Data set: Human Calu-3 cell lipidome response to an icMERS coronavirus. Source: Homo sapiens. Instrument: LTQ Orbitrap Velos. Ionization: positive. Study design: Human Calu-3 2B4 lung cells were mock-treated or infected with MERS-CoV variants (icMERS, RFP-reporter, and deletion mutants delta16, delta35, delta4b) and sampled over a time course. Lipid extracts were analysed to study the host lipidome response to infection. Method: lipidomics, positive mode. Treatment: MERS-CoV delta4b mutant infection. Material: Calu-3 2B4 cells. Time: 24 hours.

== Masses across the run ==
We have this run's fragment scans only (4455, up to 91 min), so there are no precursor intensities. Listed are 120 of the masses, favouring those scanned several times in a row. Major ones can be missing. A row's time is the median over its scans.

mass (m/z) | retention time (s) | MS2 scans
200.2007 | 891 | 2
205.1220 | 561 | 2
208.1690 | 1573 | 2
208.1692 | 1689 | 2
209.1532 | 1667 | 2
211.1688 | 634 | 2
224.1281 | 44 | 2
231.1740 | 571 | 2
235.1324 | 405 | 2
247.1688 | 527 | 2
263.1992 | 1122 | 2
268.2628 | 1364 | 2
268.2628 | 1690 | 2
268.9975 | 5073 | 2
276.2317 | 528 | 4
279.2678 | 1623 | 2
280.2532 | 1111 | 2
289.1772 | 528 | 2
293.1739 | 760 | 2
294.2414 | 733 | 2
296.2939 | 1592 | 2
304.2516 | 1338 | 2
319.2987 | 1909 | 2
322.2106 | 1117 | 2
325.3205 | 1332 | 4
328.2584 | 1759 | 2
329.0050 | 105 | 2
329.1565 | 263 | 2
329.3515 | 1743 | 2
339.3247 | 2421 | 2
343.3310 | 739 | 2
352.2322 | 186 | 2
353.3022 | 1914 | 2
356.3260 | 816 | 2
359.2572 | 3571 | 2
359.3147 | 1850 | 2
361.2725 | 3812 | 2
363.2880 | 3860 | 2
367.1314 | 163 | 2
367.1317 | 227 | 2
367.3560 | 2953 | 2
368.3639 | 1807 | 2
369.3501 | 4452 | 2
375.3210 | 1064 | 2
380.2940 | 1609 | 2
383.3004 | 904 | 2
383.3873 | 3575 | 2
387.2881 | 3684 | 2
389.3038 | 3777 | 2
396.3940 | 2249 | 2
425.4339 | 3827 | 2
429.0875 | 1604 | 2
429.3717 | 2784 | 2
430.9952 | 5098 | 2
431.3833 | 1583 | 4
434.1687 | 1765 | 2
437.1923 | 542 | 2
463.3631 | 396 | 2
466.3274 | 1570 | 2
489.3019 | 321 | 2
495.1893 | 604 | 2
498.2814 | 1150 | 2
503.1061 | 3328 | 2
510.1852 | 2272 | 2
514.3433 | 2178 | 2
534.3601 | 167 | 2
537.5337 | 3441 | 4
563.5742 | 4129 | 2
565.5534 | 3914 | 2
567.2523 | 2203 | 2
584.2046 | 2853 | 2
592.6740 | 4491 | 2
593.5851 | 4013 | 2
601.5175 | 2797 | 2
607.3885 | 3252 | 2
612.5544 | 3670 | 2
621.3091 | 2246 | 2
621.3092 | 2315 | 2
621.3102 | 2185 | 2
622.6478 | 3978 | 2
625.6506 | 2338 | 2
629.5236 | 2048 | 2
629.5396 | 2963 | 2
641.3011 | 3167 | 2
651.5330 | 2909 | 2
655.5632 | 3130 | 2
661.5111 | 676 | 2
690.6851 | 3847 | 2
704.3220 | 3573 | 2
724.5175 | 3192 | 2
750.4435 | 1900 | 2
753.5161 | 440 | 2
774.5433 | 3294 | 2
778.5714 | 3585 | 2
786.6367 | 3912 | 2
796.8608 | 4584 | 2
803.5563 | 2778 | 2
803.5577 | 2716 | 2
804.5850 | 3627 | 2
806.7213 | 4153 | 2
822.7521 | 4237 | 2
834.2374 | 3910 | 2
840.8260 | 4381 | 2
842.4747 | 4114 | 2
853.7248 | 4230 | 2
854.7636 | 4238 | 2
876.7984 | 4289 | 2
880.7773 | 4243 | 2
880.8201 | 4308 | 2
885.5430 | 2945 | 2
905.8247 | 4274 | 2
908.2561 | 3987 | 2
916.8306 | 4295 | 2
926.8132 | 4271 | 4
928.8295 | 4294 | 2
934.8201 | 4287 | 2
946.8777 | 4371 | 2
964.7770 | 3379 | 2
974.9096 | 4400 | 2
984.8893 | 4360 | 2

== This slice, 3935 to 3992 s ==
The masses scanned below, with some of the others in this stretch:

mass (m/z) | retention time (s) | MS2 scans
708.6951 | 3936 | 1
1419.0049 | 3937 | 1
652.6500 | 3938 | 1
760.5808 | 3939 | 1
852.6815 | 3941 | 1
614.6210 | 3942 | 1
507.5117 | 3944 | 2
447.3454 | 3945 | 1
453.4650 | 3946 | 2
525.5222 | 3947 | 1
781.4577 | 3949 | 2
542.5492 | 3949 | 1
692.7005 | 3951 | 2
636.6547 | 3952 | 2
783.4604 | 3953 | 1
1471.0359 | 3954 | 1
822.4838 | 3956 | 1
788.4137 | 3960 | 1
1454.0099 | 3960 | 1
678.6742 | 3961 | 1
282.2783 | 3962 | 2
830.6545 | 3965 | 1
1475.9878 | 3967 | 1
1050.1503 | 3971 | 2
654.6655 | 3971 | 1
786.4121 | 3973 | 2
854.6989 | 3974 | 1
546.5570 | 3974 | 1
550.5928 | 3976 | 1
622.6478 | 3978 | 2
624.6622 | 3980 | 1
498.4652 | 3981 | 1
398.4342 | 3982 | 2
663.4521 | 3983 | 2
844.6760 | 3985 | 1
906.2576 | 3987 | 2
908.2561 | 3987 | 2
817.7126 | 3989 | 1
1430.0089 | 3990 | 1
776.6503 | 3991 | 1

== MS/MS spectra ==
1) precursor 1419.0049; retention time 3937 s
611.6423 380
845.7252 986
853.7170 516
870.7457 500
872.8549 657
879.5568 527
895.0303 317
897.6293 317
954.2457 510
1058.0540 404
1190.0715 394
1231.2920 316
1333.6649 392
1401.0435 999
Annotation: Tentative composition C77H146NO17P2+. A better scan would help confirm this. Much of the strong signal is not assigned to this ion.

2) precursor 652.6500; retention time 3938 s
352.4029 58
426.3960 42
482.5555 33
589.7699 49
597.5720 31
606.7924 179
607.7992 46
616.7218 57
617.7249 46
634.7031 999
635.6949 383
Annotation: Likely inorganic or metal-containing ion. (p = 0.65)

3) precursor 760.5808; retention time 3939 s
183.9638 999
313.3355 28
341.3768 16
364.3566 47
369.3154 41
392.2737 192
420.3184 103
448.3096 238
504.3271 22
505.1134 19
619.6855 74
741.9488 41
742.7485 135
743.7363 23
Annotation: Tentative composition C42H83NO8P+. A better scan would help confirm this. (p = 0.61).
Assigned peaks:
- 183.9638 C2H3NO7P+
- 364.3566 C24H46NO+
- 369.3154 C26H41O+

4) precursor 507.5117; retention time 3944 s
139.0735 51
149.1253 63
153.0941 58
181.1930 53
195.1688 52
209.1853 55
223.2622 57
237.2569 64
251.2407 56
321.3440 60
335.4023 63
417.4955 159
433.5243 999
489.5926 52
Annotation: Tentative composition C34H67O2+. A better scan would help confirm this.

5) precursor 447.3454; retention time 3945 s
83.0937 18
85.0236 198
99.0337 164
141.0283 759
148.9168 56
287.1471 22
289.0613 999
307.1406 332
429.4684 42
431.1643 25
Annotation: Tentative composition C28H47O4+. A better scan would help confirm this. Much of the strong signal is not assigned to this ion.

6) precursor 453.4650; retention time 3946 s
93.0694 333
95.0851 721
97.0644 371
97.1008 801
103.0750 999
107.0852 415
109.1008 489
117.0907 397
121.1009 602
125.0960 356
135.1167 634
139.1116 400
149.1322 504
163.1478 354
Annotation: Tentative composition C30H61O2+. (p = 0.81). Class: Fatty Acyls.
Assigned peaks:
- 93.0694 C7H9+
- 95.0851 C7H11+
- 97.0644 C6H9O+
- 97.1008 C7H13+
- 103.0750 C5H11O2+
- 107.0852 C8H11+
- 109.1008 C8H13+
- 117.0907 C6H13O2+
- 121.1009 C9H13+
- 125.0960 C8H13O+
- 135.1167 C10H15+
- 139.1116 C9H15O+
- 149.1322 C11H17+
- 163.1478 C12H19+

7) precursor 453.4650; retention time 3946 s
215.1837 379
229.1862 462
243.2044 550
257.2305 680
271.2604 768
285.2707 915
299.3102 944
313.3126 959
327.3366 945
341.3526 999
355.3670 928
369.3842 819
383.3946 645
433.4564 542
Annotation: Tentative composition C30H61O2+. Much of the strong signal is not assigned to this ion.

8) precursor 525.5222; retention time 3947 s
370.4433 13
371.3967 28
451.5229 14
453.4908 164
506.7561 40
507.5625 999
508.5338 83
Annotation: Tentative composition C34H69O3+. This ion alone may not settle the call.

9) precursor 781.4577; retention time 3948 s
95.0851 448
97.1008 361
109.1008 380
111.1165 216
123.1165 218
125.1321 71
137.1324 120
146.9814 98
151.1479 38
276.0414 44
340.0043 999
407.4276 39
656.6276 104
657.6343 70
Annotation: Low-mass fragments fit 137.1324 C10H17+, 125.1321 C9H17+, 123.1165 C9H15+, 111.1165 C8H15+, 109.1008 C8H13+, 97.1008 C7H13+, 95.0851 C7H11+.

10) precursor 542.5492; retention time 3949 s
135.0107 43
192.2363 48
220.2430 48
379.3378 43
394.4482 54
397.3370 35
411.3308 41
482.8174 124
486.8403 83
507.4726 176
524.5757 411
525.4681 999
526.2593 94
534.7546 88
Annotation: Tentative composition C34H72NO3+. A better scan would help confirm this. Much of the strong signal is not assigned to this ion.

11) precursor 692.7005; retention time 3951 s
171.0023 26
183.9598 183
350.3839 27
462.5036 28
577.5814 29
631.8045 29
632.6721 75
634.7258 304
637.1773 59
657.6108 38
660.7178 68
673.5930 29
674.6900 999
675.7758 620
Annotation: Likely inorganic or metal-containing ion. (p = 0.65)

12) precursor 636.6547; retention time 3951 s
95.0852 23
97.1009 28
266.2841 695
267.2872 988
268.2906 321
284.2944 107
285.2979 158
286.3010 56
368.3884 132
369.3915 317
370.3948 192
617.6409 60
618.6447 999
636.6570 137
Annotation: Tentative composition C42H84NO2+. The selected precursor is its M+2 isotope peak.

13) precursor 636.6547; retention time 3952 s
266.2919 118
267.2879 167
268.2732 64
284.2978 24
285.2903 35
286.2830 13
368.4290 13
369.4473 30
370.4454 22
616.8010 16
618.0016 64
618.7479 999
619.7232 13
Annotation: Tentative composition C42H84NO2+. The selected precursor is its M+2 isotope peak.

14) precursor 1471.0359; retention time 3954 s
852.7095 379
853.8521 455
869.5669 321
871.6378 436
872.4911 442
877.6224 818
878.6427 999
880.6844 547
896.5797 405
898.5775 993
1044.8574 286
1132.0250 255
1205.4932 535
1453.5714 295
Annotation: Tentative composition C81H150NO17P2+. A better scan would help confirm this. Much of the strong signal is not assigned to this ion.

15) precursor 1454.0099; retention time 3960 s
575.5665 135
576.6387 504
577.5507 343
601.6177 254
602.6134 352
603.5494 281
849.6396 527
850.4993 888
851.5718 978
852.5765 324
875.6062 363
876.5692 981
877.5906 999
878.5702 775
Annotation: Tentative composition C81H147O17P2+. This ion alone may not settle the call. Much of the strong signal is not assigned to this ion.

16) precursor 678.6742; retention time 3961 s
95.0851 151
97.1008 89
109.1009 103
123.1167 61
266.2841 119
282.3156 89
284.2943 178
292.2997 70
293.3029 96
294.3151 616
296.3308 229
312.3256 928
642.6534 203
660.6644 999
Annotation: Tentatively the lipid Cer 44:1;O2 (C44H87NO3, [M+H]+). (p = 0.65).
Assigned peaks:
- 95.0851 C7H11+
- 97.1008 C7H13+
- 109.1009 C8H13+
- 123.1167 C9H15+
- 266.2841 C18H36N+
- 282.3156 C19H40N+
- 284.2943 C18H38NO+
- 292.2997 C20H38N+
- 294.3151 C20H40N+
- 296.3308 C20H42N+
- 312.3256 C20H42NO+
- 642.6534 C44H84NO+
- 660.6644 C44H86NO2+

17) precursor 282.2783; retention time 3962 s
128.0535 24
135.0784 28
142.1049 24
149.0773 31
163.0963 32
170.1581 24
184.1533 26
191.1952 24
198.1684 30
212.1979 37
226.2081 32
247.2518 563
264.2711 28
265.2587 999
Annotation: Tentative composition C18H36NO+. Much of the strong signal is not assigned to this ion.

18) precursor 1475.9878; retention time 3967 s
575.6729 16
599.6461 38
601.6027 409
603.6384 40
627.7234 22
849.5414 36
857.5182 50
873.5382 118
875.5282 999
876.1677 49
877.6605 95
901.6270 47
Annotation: Tentative composition C81H146NaO17P2+. A better scan would help confirm this. Much of the strong signal is not assigned to this ion.

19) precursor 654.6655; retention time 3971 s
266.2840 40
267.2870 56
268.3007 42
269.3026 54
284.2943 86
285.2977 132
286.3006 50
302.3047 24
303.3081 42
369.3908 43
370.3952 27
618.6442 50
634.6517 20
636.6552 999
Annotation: Tentative composition C42H86NO3+. The selected precursor is its M+2 isotope peak.

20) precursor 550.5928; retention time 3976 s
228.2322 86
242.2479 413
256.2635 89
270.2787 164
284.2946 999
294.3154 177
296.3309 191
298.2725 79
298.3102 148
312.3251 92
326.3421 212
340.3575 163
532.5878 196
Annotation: Tentative composition C37H76NO+. (p = 0.57).
Assigned peaks:
- 228.2322 C14H30NO+
- 242.2479 C15H32NO+
- 256.2635 C16H34NO+
- 270.2787 C17H36NO+
- 284.2946 C18H38NO+
- 294.3154 C20H40N+
- 296.3309 C20H42N+
- 298.3102 C19H40NO+
- 312.3251 C20H42NO+
- 326.3421 C21H44NO+
- 340.3575 C22H46NO+
Chance of each structure for C37H75NO [M+H]+:
- N-octadecylnonadecanamide, CCCCCCCCCCCCCCCCCCNC(=O)CCCCCCCCCCCCCCCCCC 0.10
- CCCCCCCCCCCCCCCCCCCCCCNC(=O)CCCCCCCCCCCCCC (in silico) 0.04
- N-heptadecylicosanamide, CCCCCCCCCCCCCCCCCCCC(=O)NCCCCCCCCCCCCCCCCC 0.03
- CCCCCCCCCCCCCCCCCCCNC(=O)CCCCCCCCCCCCCCCCC (in silico) 0.03
- not listed 0.80

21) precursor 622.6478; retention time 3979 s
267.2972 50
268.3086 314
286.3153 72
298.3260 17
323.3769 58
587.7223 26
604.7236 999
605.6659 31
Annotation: Ion formula C41H84NO2+; adduct and structure open. A better scan would help confirm this. Much of the strong signal is not assigned to this ion.

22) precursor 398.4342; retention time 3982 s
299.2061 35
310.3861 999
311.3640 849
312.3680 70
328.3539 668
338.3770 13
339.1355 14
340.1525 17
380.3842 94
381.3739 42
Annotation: Ion formula C26H56NO+; adduct and structure open. A better scan would help confirm this. Much of the strong signal is not assigned to this ion.

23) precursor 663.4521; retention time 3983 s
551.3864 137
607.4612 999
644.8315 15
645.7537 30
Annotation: Likely Tris(2,4-di-tert-butylphenyl)phosphate, CC(C)(C)c1ccc(OP(=O)(Oc2ccc(C(C)(C)C)cc2C(C)(C)C)Oc2ccc(C(C)(C)C)cc2C(C)(C)C)c(C(C)(C)C)c1 (C42H63O4P, [M+H]+). A better scan would help confirm this. (p = 0.74).
Chance of each structure for C42H63O4P [M+H]+:
- Tris(2,4-di-tert-butylphenyl)phosphate, CC(C)(C)c1ccc(OP(=O)(Oc2ccc(C(C)(C)C)cc2C(C)(C)C)Oc2ccc(C(C)(C)C)cc2C(C)(C)C)c(C(C)(C)C)c1 0.74
- tris(3,5-ditert-butylphenyl) phosphate, CC(C)(C)c1cc(OP(=O)(Oc2cc(C(C)(C)C)cc(C(C)(C)C)c2)Oc2cc(C(C)(C)C)cc(C(C)(C)C)c2)cc(C(C)(C)C)c1 0.04
- not listed 0.22

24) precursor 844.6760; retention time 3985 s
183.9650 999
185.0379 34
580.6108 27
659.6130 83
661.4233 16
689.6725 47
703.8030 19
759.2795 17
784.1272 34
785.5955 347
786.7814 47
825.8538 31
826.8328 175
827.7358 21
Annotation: Tentative composition C48H95NO8P+. A better scan would help confirm this.

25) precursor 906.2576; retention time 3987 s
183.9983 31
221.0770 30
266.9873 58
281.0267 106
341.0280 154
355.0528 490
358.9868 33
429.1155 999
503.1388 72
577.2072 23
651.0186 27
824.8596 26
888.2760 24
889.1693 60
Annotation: Likely siloxane background ion. A better scan would help confirm this. (p = 0.93)

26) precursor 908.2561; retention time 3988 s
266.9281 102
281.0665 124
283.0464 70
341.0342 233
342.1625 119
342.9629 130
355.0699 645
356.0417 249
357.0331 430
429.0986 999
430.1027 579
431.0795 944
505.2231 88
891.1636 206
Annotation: Likely siloxane background ion. A better scan would help confirm this. (p = 0.93)

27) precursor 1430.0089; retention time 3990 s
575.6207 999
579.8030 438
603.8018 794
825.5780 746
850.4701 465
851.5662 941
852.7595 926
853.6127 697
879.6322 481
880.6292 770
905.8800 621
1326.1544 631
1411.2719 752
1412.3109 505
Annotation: Tentative composition C79H147O17P2+. This ion alone may not settle the call. Much of the strong signal is not assigned to this ion.

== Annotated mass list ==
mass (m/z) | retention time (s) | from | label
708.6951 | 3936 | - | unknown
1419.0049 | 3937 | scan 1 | tentatively C77H146NO17P2+ (the spectrum may be mixed)
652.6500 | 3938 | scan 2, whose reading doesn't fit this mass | unknown
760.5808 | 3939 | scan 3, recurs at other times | tentatively C42H83NO8P+ (perhaps background, or a peak's tail)
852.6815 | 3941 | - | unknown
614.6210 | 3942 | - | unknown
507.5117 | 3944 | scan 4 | tentatively C34H67O2+
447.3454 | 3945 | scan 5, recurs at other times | tentatively C28H47O4+ (the spectrum may be mixed) (perhaps background, or a peak's tail)
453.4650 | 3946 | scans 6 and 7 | tentatively C30H61O2+
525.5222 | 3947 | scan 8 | tentatively C34H69O3+
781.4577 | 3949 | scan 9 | unknown
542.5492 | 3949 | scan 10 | tentatively C34H72NO3+ (the spectrum may be mixed)
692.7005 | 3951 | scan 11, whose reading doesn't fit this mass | unknown
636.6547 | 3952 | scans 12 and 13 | perhaps an isotope peak of C42H84NO2+
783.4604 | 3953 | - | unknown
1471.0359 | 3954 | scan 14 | tentatively C81H150NO17P2+ (the spectrum may be mixed)
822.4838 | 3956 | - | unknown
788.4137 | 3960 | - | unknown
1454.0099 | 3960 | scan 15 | tentatively C81H147O17P2+ (the spectrum may be mixed)
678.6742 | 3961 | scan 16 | tentatively Cer 44:1;O2, C44H87NO3 [M+H]+
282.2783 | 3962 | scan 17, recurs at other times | tentatively C18H36NO+ (the spectrum may be mixed) (perhaps background, or a peak's tail)
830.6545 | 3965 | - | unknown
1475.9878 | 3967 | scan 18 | tentatively C81H146NaO17P2+ (the spectrum may be mixed)
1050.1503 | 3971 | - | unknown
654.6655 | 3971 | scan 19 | perhaps an isotope peak of C42H86NO3+
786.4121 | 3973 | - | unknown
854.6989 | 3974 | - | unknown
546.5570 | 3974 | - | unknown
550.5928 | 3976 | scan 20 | tentatively C37H76NO+
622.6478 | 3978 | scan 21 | probably C41H84NO2+ (the spectrum may be mixed)
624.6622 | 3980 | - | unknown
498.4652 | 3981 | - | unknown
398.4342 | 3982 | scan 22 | probably C26H56NO+ (the spectrum may be mixed)
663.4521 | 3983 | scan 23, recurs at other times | likely Tris(2,4-di-tert-butylphenyl)phosphate, C42H63O4P [M+H]+, usually a lab contaminant (perhaps background, or a peak's tail)
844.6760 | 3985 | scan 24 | tentatively C48H95NO8P+
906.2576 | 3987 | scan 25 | probably a siloxane background ion
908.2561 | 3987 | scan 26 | probably a siloxane background ion
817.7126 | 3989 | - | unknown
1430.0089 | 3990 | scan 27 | tentatively C79H147O17P2+ (the spectrum may be mixed)
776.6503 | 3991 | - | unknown